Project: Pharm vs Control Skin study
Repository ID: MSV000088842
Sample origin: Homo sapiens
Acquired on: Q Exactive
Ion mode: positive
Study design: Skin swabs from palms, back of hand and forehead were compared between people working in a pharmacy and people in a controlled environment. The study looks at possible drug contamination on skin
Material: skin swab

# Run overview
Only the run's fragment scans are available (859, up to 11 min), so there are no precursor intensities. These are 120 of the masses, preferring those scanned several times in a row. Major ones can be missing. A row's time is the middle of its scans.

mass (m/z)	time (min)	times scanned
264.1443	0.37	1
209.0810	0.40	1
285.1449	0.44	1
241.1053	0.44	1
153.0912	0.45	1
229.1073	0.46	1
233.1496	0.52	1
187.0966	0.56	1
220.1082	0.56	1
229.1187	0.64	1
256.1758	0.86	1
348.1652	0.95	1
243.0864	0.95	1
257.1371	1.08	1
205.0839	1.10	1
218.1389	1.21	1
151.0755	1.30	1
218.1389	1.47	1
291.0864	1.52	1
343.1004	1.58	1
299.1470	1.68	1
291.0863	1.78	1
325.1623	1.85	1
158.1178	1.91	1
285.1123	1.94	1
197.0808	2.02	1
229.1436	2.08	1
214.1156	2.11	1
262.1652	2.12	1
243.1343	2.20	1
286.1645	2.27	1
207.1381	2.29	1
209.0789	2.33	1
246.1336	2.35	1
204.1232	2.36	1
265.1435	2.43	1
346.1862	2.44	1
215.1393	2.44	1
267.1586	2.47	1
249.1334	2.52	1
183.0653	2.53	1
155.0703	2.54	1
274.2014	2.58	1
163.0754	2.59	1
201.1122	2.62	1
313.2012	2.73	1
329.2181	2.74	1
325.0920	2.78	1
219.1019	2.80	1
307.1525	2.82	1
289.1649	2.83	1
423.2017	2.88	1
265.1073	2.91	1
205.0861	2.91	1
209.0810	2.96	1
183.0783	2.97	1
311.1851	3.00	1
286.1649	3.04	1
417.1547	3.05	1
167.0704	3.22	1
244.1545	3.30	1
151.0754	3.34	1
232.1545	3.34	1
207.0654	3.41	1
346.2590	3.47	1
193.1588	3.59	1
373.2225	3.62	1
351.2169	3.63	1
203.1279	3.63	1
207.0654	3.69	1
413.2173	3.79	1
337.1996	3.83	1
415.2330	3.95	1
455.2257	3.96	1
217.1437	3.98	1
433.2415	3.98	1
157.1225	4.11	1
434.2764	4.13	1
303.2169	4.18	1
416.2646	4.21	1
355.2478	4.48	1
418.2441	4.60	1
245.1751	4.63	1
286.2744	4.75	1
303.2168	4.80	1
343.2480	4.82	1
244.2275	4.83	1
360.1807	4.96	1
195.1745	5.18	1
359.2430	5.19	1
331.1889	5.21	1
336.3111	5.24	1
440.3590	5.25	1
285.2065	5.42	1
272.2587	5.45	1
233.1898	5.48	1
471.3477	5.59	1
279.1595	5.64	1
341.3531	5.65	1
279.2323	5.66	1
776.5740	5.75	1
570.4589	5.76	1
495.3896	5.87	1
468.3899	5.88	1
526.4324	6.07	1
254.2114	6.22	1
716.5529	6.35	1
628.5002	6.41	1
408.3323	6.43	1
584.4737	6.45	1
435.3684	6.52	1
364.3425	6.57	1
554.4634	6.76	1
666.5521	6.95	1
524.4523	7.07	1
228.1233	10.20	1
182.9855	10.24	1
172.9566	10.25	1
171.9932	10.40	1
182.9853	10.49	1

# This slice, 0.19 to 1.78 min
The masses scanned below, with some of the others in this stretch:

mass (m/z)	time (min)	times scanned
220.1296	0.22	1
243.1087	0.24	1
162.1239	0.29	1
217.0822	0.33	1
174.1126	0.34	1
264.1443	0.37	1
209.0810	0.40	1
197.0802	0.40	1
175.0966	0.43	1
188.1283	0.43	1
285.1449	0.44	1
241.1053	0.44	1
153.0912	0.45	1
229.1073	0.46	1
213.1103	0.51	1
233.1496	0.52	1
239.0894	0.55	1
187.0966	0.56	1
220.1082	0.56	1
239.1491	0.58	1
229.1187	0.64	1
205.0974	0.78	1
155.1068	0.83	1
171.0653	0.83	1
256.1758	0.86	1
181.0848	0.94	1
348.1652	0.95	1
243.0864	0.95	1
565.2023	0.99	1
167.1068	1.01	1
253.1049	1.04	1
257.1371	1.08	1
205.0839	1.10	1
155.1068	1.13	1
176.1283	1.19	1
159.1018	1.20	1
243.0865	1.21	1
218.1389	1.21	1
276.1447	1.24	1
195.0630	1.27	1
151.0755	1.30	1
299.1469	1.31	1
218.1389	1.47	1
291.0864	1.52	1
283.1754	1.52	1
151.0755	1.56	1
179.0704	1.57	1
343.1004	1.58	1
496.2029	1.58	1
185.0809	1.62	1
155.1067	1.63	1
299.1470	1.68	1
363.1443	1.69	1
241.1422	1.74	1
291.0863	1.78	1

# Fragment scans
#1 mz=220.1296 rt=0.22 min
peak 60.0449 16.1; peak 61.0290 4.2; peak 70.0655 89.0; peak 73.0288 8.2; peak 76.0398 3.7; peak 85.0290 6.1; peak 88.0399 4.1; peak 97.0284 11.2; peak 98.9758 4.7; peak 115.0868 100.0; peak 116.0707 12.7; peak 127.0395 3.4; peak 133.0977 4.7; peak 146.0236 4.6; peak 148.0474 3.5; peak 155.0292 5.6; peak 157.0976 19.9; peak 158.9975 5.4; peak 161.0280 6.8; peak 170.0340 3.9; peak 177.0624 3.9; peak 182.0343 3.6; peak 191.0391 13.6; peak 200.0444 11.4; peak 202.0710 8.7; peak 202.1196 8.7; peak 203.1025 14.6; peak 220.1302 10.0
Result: Likely formula C8H17N3O4 ([M+H]+, ion C8H18N3O4+).
Peak assignments: m/z 220.1302 C8H18N3O4+ (precursor); m/z 203.1025 C8H15N2O4+ (NH3 lost); m/z 202.1196 C8H16N3O3+ (H2O lost); m/z 157.0976 C7H13N2O2+ (CH5NO2 lost); m/z 133.0977 C5H13N2O2+ (C3H5NO2 lost); m/z 116.0707 C5H10NO2+ (C3H8N2O2 lost); m/z 115.0868 C5H11N2O+ (C3H7NO3 lost); m/z 97.0284 C5H5O2+; m/z 88.0399 C3H6NO2+ (C5H12N2O2 lost); m/z 85.0290 C4H5O2+ (C4H13N3O2 lost); m/z 73.0288 C3H5O2+ (C5H13N3O2 lost); m/z 70.0655 C4H8N+ (C4H10N2O4 lost); m/z 61.0290 C2H5O2+ (C6H13N3O2 lost); m/z 60.0449 C2H6NO+ (C6H12N2O3 lost)

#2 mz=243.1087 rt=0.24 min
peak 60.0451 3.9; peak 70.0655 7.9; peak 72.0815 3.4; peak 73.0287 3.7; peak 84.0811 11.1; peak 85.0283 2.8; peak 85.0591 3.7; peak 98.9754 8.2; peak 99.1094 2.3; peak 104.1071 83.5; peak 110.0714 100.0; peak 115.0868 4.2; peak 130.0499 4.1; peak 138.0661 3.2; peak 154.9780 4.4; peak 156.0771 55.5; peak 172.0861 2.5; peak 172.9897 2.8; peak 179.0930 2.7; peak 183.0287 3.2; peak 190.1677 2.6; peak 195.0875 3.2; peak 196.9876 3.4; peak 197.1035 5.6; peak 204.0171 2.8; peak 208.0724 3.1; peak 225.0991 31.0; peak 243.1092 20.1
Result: The ion is C9H15N4O4+. Likely class: Carboxylic acids and derivatives.
Peak assignments: m/z 243.1092 C9H15N4O4+ (precursor); m/z 225.0991 C9H13N4O3+ (H2O lost); m/z 197.1035 C8H13N4O2+ (CH2O2 lost); m/z 156.0771 C6H10N3O2+ (C3H5NO2 lost); m/z 130.0499 C5H8NO3+ (C4H7N3O lost); m/z 115.0868 C5H11N2O+ (C4H4N2O3 lost); m/z 110.0714 C5H8N3+ (C4H7NO4 lost); m/z 84.0811 C5H10N+ (C4H5N3O4 lost); m/z 70.0655 C4H8N+ (C5H7N3O4 lost)

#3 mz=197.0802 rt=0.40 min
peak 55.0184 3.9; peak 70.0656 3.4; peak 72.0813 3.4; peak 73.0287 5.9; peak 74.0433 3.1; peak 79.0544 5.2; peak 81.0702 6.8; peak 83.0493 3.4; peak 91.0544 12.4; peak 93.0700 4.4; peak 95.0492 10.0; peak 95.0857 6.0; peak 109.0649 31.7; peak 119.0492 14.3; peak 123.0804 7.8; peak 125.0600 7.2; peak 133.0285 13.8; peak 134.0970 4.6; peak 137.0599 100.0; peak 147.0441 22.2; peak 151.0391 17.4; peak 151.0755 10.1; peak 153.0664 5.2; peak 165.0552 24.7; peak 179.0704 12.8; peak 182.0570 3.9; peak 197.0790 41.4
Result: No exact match. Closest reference: 1-(2,4-dihydroxy-5-methylphenyl)-2-(4-methylphenoxy)ethanone, Cc1ccc(OCC(=O)c2cc(C)c(O)cc2O)cc1 ([M+H]+ 273.1121), shifted by -76.0313 (-C6H4). 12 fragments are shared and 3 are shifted. So [M+H]+ of C10H12O4. The link is tentative.
Peak assignments: m/z 197.0790 C10H13O4+ (precursor); m/z 179.0704 C10H11O3+ (H2O lost); m/z 165.0552 C9H9O3+ (CH4O lost); m/z 151.0755 C9H11O2+ (CH2O2 lost); m/z 151.0391 C8H7O3+ (C2H6O lost); m/z 147.0441 C9H7O2+; m/z 137.0599 C8H9O2+ (C2H4O2 lost); m/z 125.0600 C7H9O2+ (C3H4O2 lost); m/z 119.0492 C8H7O+ (C2H6O3 lost); m/z 109.0649 C7H9O+ (C3H4O3 lost); m/z 95.0492 C6H7O+ (C4H6O3 lost); m/z 93.0700 C7H9+ (C3H4O4 lost); m/z 91.0544 C7H7+ (C3H6O4 lost); m/z 81.0702 C6H9+ (C4H4O4 lost); m/z 79.0544 C6H7+ (C4H6O4 lost); m/z 73.0287 C3H5O2+ (C7H8O2 lost); m/z 55.0184 C3H3O+ (C7H10O3 lost)

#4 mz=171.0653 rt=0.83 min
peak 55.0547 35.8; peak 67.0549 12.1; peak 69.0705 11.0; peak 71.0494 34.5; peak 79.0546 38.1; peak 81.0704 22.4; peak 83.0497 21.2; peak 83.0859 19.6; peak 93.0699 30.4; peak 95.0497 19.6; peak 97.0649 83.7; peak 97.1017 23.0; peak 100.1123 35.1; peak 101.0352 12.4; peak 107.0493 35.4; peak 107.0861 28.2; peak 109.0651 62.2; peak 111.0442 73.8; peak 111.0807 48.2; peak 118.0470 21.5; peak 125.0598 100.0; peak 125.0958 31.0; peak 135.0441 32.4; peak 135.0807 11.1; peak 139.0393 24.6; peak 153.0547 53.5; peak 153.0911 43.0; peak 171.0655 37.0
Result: Likely formula C8H10O4 ([M+H]+, ion C8H11O4+).
Possible structures for C8H10O4 [M+H]+ (probability): 0.07 3,4-dihydroxyphenylglycol, OCC(O)c1ccc(O)c(O)c1; 0.03 1,6-dihydroxy-2-methylcyclohexa-2,4-dienecarboxylic acid, CC1=CC=CC(O)C1(O)C(=O)O; 0.90 none of these
Peak assignments: m/z 171.0655 C8H11O4+ (precursor); m/z 153.0547 C8H9O3+ (H2O lost); m/z 139.0393 C7H7O3+ (CH4O lost); m/z 135.0441 C8H7O2+ (2 H2O lost); m/z 125.0598 C7H9O2+ (CH2O2 lost); m/z 111.0442 C6H7O2+ (C2H4O2 lost); m/z 109.0651 C7H9O+ (CH2O3 lost); m/z 107.0493 C7H7O+ (CH2O2 + H2O lost); m/z 97.0649 C6H9O+ (C2H2O3 lost); m/z 95.0497 C6H7O+ (C2H4O3 lost); m/z 93.0699 C7H9+ (CH2O4 lost); m/z 83.0859 C6H11+ (C2O4 lost); m/z 83.0497 C5H7O+ (C3H4O3 lost); m/z 81.0704 C6H9+ (C2H2O4 lost); m/z 79.0546 C6H7+ (C2H4O4 lost); m/z 71.0494 C4H7O+ (C4H4O3 lost); m/z 69.0705 C5H9+ (C3H2O4 lost); m/z 67.0549 C5H7+ (C3H4O4 lost); m/z 55.0547 C4H7+ (C4H4O4 lost)

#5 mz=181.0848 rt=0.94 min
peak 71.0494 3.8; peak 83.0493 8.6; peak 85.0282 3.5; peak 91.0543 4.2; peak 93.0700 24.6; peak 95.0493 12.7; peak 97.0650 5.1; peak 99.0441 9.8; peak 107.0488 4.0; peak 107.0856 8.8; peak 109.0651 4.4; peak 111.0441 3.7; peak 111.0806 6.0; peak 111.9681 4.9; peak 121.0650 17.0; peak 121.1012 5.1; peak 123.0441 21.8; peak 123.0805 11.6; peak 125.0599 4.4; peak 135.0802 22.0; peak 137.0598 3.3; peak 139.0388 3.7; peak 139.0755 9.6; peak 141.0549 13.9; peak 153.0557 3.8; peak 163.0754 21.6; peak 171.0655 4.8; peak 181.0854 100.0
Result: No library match. Formula: undetermined. Precursor loses H2O to 163.0754, C2H2O to 139.0755, CH2O2 to 135.0802, C2H2O3 to 107.0856. Fragments with one fitting formula: 141.0549 C7H9O3+, 139.0755 C8H11O2+, 139.0388 C7H7O3+, 137.0598 C8H9O2+, 135.0802 C9H11O+, 125.0599 C7H9O2+, 123.0805 C8H11O+, 123.0441 C7H7O2+, 121.1012 C9H13+, 121.0650 C8H9O+, 111.0806 C7H11O+, 111.0441 C6H7O2+, 109.0651 C7H9O+, 107.0856 C8H11+, 99.0441 C5H7O2+, 97.0650 C6H9O+, 95.0493 C6H7O+, 93.0700 C7H9+, 91.0543 C7H7+, 85.0282 C4H5O2+, 83.0493 C5H7O+, 71.0494 C4H7O+. Often a marker: 91.0543 (benzyl or tropylium); isomers are possible.

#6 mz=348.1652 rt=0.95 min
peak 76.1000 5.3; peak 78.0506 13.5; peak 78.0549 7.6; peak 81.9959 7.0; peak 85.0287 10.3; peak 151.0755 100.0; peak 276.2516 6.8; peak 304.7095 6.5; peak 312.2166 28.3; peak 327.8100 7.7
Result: Best ion formula, uncertain: C15H26NO8+.
Possible structures for C15H22O8 [M+NH4]+ (probability): 0.12 1-(p-Hydroxyphenyl)propylene glycol 4'-glucoside, CC(O)C(O)c1ccc(OC2OC(CO)C(O)C(O)C2O)cc1; 0.88 none of these
Peak assignments: m/z 151.0755 C9H11O2+ (C6H15NO6 lost); m/z 85.0287 C4H5O2+

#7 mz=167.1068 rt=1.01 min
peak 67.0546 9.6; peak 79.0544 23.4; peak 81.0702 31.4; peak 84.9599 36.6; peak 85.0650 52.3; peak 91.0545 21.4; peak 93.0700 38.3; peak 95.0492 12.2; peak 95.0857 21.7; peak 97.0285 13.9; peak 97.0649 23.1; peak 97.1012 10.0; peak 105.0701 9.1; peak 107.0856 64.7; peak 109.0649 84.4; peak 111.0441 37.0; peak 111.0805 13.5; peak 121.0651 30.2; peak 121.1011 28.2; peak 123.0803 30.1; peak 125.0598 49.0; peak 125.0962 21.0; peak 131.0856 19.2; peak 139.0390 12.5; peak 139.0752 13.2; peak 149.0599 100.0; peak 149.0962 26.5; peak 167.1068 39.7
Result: Likely formula C10H14O2 ([M+H]+, ion C10H15O2+).
Peak assignments: m/z 167.1068 C10H15O2+ (precursor); m/z 149.0962 C10H13O+ (H2O lost); m/z 139.0752 C8H11O2+ (C2H4 lost); m/z 131.0856 C10H11+ (2 H2O lost); m/z 125.0962 C8H13O+ (C2H2O lost); m/z 125.0598 C7H9O2+ (C3H6 lost); m/z 123.0803 C8H11O+ (C2H4O lost); m/z 121.1011 C9H13+ (CH2O2 lost); m/z 121.0651 C8H9O+ (C2H6O lost); m/z 111.0805 C7H11O+ (C3H4O lost); m/z 111.0441 C6H7O2+ (C4H8 lost); m/z 109.0649 C7H9O+ (C3H6O lost); m/z 107.0856 C8H11+ (C2H4O2 lost); m/z 105.0701 C8H9+ (C2H6O2 lost); m/z 97.1012 C7H13+ (C3H2O2 lost); m/z 97.0649 C6H9O+ (C4H6O lost); m/z 97.0285 C5H5O2+ (C5H10 lost); m/z 95.0857 C7H11+ (C3H4O2 lost); m/z 95.0492 C6H7O+ (C4H8O lost); m/z 93.0700 C7H9+ (C3H6O2 lost); m/z 91.0545 C7H7+ (C3H8O2 lost); m/z 85.0650 C5H9O+ (C5H6O lost); m/z 81.0702 C6H9+ (C4H6O2 lost); m/z 79.0544 C6H7+ (C4H8O2 lost); m/z 67.0546 C5H7+ (C5H8O2 lost)

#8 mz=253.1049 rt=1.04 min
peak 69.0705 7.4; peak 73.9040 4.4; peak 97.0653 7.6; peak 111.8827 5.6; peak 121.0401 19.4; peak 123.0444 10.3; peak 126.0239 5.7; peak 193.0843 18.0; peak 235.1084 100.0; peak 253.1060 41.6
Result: Best ion formula, uncertain: C11H18NaO5+. A better scan would help confirm this. Much of the strong signal is not assigned to this ion.

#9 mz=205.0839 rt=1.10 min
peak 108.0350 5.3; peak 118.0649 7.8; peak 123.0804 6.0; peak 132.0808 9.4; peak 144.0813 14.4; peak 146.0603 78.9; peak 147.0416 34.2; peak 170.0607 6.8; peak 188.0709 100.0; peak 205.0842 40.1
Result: Best ion formula, uncertain: C10H14NaO3+. This ion alone may not settle the call. Much of the strong signal is not assigned to this ion.

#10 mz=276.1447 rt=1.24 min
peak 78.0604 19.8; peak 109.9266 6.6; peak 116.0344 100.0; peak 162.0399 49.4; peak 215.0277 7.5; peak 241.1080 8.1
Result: Likely formula C12H21NO6 ([M+H]+, ion C12H22NO6+). Likely class: Carboxylic acids and derivatives.
Peak assignments: m/z 241.1080 C12H17O5+ (H2O + NH3 lost); m/z 162.0399 C5H8NO5+ (C7H14O lost); m/z 116.0344 C4H6NO3+ (C8H16O3 lost)

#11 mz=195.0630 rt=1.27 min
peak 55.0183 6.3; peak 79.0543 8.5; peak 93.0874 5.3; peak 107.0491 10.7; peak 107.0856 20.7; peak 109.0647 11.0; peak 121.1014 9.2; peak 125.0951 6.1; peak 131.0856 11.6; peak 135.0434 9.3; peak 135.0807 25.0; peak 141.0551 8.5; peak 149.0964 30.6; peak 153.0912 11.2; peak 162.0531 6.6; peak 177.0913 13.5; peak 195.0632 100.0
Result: Best ion formula, uncertain: C8H12NaO4+.

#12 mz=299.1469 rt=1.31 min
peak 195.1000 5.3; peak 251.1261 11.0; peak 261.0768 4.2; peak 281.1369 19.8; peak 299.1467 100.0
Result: Best ion formula, uncertain: C13H24NaO6+.
Peak assignments: m/z 299.1467 C13H24NaO6+ (precursor); m/z 281.1369 C13H22NaO5+ (H2O lost); m/z 251.1261 C12H20NaO4+ (CH4O2 lost); m/z 195.1000 C9H16NaO3+ (C4H8O3 lost)

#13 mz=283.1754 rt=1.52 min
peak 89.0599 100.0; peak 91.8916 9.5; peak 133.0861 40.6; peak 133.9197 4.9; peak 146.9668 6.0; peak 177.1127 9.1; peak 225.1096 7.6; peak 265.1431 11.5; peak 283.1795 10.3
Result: Likely Hexaethylene glycol, OCCOCCOCCOCCOCCOCCO (C12H26O7, [M+H]+). Likely class: Organooxygen compounds.
Possible structures for C12H26O7 [M+H]+ (probability): 0.81 Hexaethylene glycol, OCCOCCOCCOCCOCCOCCO; 0.19 none of these
Peak assignments: m/z 177.1127 C8H17O4+ (*CCOCCOCCOCCO); m/z 133.0861 C6H13O3+ (*CCOCCOCCO); m/z 89.0599 C4H9O2+ (*CCOCCO)

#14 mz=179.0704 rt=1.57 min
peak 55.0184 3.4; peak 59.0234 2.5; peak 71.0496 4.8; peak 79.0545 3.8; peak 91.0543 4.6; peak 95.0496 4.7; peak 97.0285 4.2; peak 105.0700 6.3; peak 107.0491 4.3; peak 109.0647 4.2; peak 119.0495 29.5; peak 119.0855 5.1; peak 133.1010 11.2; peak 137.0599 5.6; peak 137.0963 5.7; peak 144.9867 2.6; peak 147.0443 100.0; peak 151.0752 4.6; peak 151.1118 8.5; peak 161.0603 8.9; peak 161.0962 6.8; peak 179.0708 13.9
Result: [M+H]+ of C10H10O3; a weak lead is Methyl 4-hydroxycinnamate, COC(=O)C=Cc1ccc(O)cc1 or something close to it.
Possible structures for C10H10O3 [M+H]+ (probability): 0.38 Methyl 4-hydroxycinnamate, COC(=O)C=Cc1ccc(O)cc1; 0.07 Coniferyl aldehyde, COc1cc(C=CC=O)ccc1O; 0.55 none of these
Peak assignments: m/z 179.0708 C10H11O3+ (precursor); m/z 161.0603 C10H9O2+ (H2O lost); m/z 151.0752 C9H11O2+ (CO lost); m/z 147.0443 C9H7O2+ (CH4O lost); m/z 137.0599 C8H9O2+ (C2H2O lost); m/z 119.0495 C8H7O+ (C2H4O2 lost); m/z 109.0647 C7H9O+ (C3H2O2 lost); m/z 107.0491 C7H7O+ (C3H4O2 lost); m/z 105.0700 C8H9+ (C2H2O3 lost); m/z 97.0285 C5H5O2+ (C5H6O lost); m/z 95.0496 C6H7O+ (C4H4O2 lost); m/z 91.0543 C7H7+ (C3H4O3 lost); m/z 71.0496 C4H7O+ (C6H4O2 lost)

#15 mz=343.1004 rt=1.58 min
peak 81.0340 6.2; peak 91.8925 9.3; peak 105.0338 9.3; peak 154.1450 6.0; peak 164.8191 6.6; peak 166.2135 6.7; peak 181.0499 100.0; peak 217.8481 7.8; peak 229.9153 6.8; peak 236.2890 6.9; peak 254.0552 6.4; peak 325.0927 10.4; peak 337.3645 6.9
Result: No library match. Tentative formulas, best first: C13H20NaO9+, score 0.72; C19H19O4S+, score 0.13. If right, neutral C13H20O9, [M+Na]+. If C13H20NaO9+: assigned product ions: 181.0499 C9H9O4+, 105.0338 C7H5O+, 81.0340 C5H5O+.

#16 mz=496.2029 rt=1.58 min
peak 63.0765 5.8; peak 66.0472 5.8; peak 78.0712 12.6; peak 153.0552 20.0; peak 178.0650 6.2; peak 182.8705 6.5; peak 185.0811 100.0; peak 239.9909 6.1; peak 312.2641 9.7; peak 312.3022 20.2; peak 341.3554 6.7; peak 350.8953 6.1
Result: [M+NH4]+ of C20H30O13; probably Kelampayoside A, COc1cc(OC2OC(COC3OCC(O)(CO)C3O)C(O)C(O)C2O)cc(OC)c1OC or a near isomer.
Peak assignments: m/z 185.0811 C9H13O4+; m/z 178.0650 C13H8N+; m/z 153.0552 C8H9O3+

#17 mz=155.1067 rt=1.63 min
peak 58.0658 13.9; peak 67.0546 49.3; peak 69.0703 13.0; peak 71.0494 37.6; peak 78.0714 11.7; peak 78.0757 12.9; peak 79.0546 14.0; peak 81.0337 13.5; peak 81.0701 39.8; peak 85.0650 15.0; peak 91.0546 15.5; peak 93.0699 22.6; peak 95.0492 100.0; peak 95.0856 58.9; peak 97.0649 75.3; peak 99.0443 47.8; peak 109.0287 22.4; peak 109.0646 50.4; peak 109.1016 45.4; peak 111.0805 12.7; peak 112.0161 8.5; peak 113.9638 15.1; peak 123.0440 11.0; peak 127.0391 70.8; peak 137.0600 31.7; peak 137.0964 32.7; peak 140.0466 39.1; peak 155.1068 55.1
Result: Likely formula C9H14O2 ([M+H]+, ion C9H15O2+).
Peak assignments: m/z 155.1068 C9H15O2+ (precursor); m/z 137.0964 C9H13O+ (H2O lost); m/z 111.0805 C7H11O+ (C2H4O lost); m/z 109.1016 C8H13+ (CH2O2 lost); m/z 109.0646 C7H9O+ (C2H6O lost); m/z 99.0443 C5H7O2+ (C4H8 lost); m/z 97.0649 C6H9O+ (C3H6O lost); m/z 95.0856 C7H11+ (C2H4O2 lost); m/z 95.0492 C6H7O+ (C3H8O lost); m/z 93.0699 C7H9+ (C2H6O2 lost); m/z 91.0546 C7H7+; m/z 85.0650 C5H9O+ (C4H6O lost); m/z 81.0701 C6H9+ (C3H6O2 lost); m/z 81.0337 C5H5O+ (C4H10O lost); m/z 79.0546 C6H7+ (C3H8O2 lost); m/z 71.0494 C4H7O+ (C5H8O lost); m/z 69.0703 C5H9+ (C4H6O2 lost); m/z 67.0546 C5H7+ (C4H8O2 lost)

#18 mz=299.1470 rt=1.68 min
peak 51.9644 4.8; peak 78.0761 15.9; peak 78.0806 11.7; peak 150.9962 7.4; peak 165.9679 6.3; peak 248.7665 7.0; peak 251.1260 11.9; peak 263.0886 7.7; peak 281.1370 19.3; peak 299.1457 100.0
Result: The ion is C13H24NaO6+. A better scan would help confirm this.

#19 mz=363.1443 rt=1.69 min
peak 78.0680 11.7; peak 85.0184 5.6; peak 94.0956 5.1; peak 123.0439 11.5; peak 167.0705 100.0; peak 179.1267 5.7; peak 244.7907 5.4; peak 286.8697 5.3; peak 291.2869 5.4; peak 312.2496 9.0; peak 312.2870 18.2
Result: Likely formula C19H22O7 ([M+H]+, ion C19H23O7+).
Peak assignments: m/z 167.0705 C9H11O3+ (C10H12O4 lost); m/z 123.0439 C7H7O2+

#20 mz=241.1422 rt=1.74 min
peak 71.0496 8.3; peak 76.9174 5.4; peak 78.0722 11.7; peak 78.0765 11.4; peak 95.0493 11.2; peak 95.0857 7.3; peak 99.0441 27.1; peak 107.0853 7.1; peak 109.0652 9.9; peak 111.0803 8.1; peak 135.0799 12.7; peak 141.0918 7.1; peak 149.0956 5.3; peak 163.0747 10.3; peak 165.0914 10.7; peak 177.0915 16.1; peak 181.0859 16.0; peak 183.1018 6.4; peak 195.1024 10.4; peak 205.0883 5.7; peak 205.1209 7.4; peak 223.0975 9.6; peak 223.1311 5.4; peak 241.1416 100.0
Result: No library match. Formula: undetermined. Precursor loses H2O to 223.1311, 2 H2O to 205.1209. Fragments with one fitting formula: 165.0914 C10H13O2+, 111.0803 C7H11O+, 109.0652 C7H9O+, 107.0853 C8H11+, 99.0441 C5H7O2+, 95.0857 C7H11+, 95.0493 C6H7O+, 71.0496 C4H7O+.

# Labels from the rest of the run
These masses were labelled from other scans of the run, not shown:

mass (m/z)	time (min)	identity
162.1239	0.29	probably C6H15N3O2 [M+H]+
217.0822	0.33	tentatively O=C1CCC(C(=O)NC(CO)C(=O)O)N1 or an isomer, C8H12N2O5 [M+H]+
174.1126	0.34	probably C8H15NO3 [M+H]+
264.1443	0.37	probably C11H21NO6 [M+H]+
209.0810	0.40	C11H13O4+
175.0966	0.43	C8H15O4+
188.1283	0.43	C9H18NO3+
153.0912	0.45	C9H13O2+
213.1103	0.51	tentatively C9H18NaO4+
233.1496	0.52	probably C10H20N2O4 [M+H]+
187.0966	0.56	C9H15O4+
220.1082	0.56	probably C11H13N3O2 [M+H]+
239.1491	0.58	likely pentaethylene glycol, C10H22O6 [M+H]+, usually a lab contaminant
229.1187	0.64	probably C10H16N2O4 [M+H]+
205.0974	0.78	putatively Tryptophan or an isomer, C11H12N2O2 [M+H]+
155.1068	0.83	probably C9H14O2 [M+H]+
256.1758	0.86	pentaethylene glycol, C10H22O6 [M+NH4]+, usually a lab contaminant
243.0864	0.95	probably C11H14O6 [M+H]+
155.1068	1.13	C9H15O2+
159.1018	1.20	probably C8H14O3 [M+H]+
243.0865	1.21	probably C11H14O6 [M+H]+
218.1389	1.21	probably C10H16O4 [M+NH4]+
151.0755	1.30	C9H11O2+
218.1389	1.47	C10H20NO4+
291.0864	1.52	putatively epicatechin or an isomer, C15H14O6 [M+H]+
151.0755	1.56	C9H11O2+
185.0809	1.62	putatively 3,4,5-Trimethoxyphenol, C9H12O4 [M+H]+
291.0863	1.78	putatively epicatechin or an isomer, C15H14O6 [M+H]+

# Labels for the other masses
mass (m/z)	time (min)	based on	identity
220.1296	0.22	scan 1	probably C8H17N3O4 [M+H]+
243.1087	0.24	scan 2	C9H15N4O4+
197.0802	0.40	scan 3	probably C10H12O4 [M+H]+
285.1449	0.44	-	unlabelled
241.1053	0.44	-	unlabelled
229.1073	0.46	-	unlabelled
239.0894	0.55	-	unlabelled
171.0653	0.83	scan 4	probably C8H10O4 [M+H]+
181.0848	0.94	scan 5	unlabelled
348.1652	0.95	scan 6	tentatively C15H26NO8+
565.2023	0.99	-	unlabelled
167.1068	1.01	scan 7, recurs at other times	probably C10H14O2 [M+H]+ (perhaps background, or a peak's tail)
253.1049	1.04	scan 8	tentatively C11H18NaO5+ (the spectrum may be mixed)
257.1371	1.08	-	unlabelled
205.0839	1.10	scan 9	tentatively C10H14NaO3+ (the spectrum may be mixed)
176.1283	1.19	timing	probably [M+NH4]+ of the molecule that gives 159.1018 (C8H14O3)
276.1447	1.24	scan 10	probably C12H21NO6 [M+H]+
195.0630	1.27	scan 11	tentatively C8H12NaO4+
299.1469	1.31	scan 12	tentatively C13H24NaO6+
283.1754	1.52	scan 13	likely Hexaethylene glycol, C12H26O7 [M+H]+, usually a lab contaminant
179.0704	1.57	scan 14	tentatively Methyl 4-hydroxycinnamate or an isomer, C10H10O3 [M+H]+
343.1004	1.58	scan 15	unlabelled
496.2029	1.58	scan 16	likely Kelampayoside A or an isomer, C20H30O13 [M+NH4]+
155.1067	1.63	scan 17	probably C9H14O2 [M+H]+
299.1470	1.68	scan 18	probably C13H24NaO6+
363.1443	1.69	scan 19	probably C19H22O7 [M+H]+
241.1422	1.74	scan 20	unlabelled

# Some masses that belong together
- At 1.20 min, 2 masses probably come from one molecule, C8H14O3: 159.1018 [M+H]+ and 176.1283 [M+NH4]+.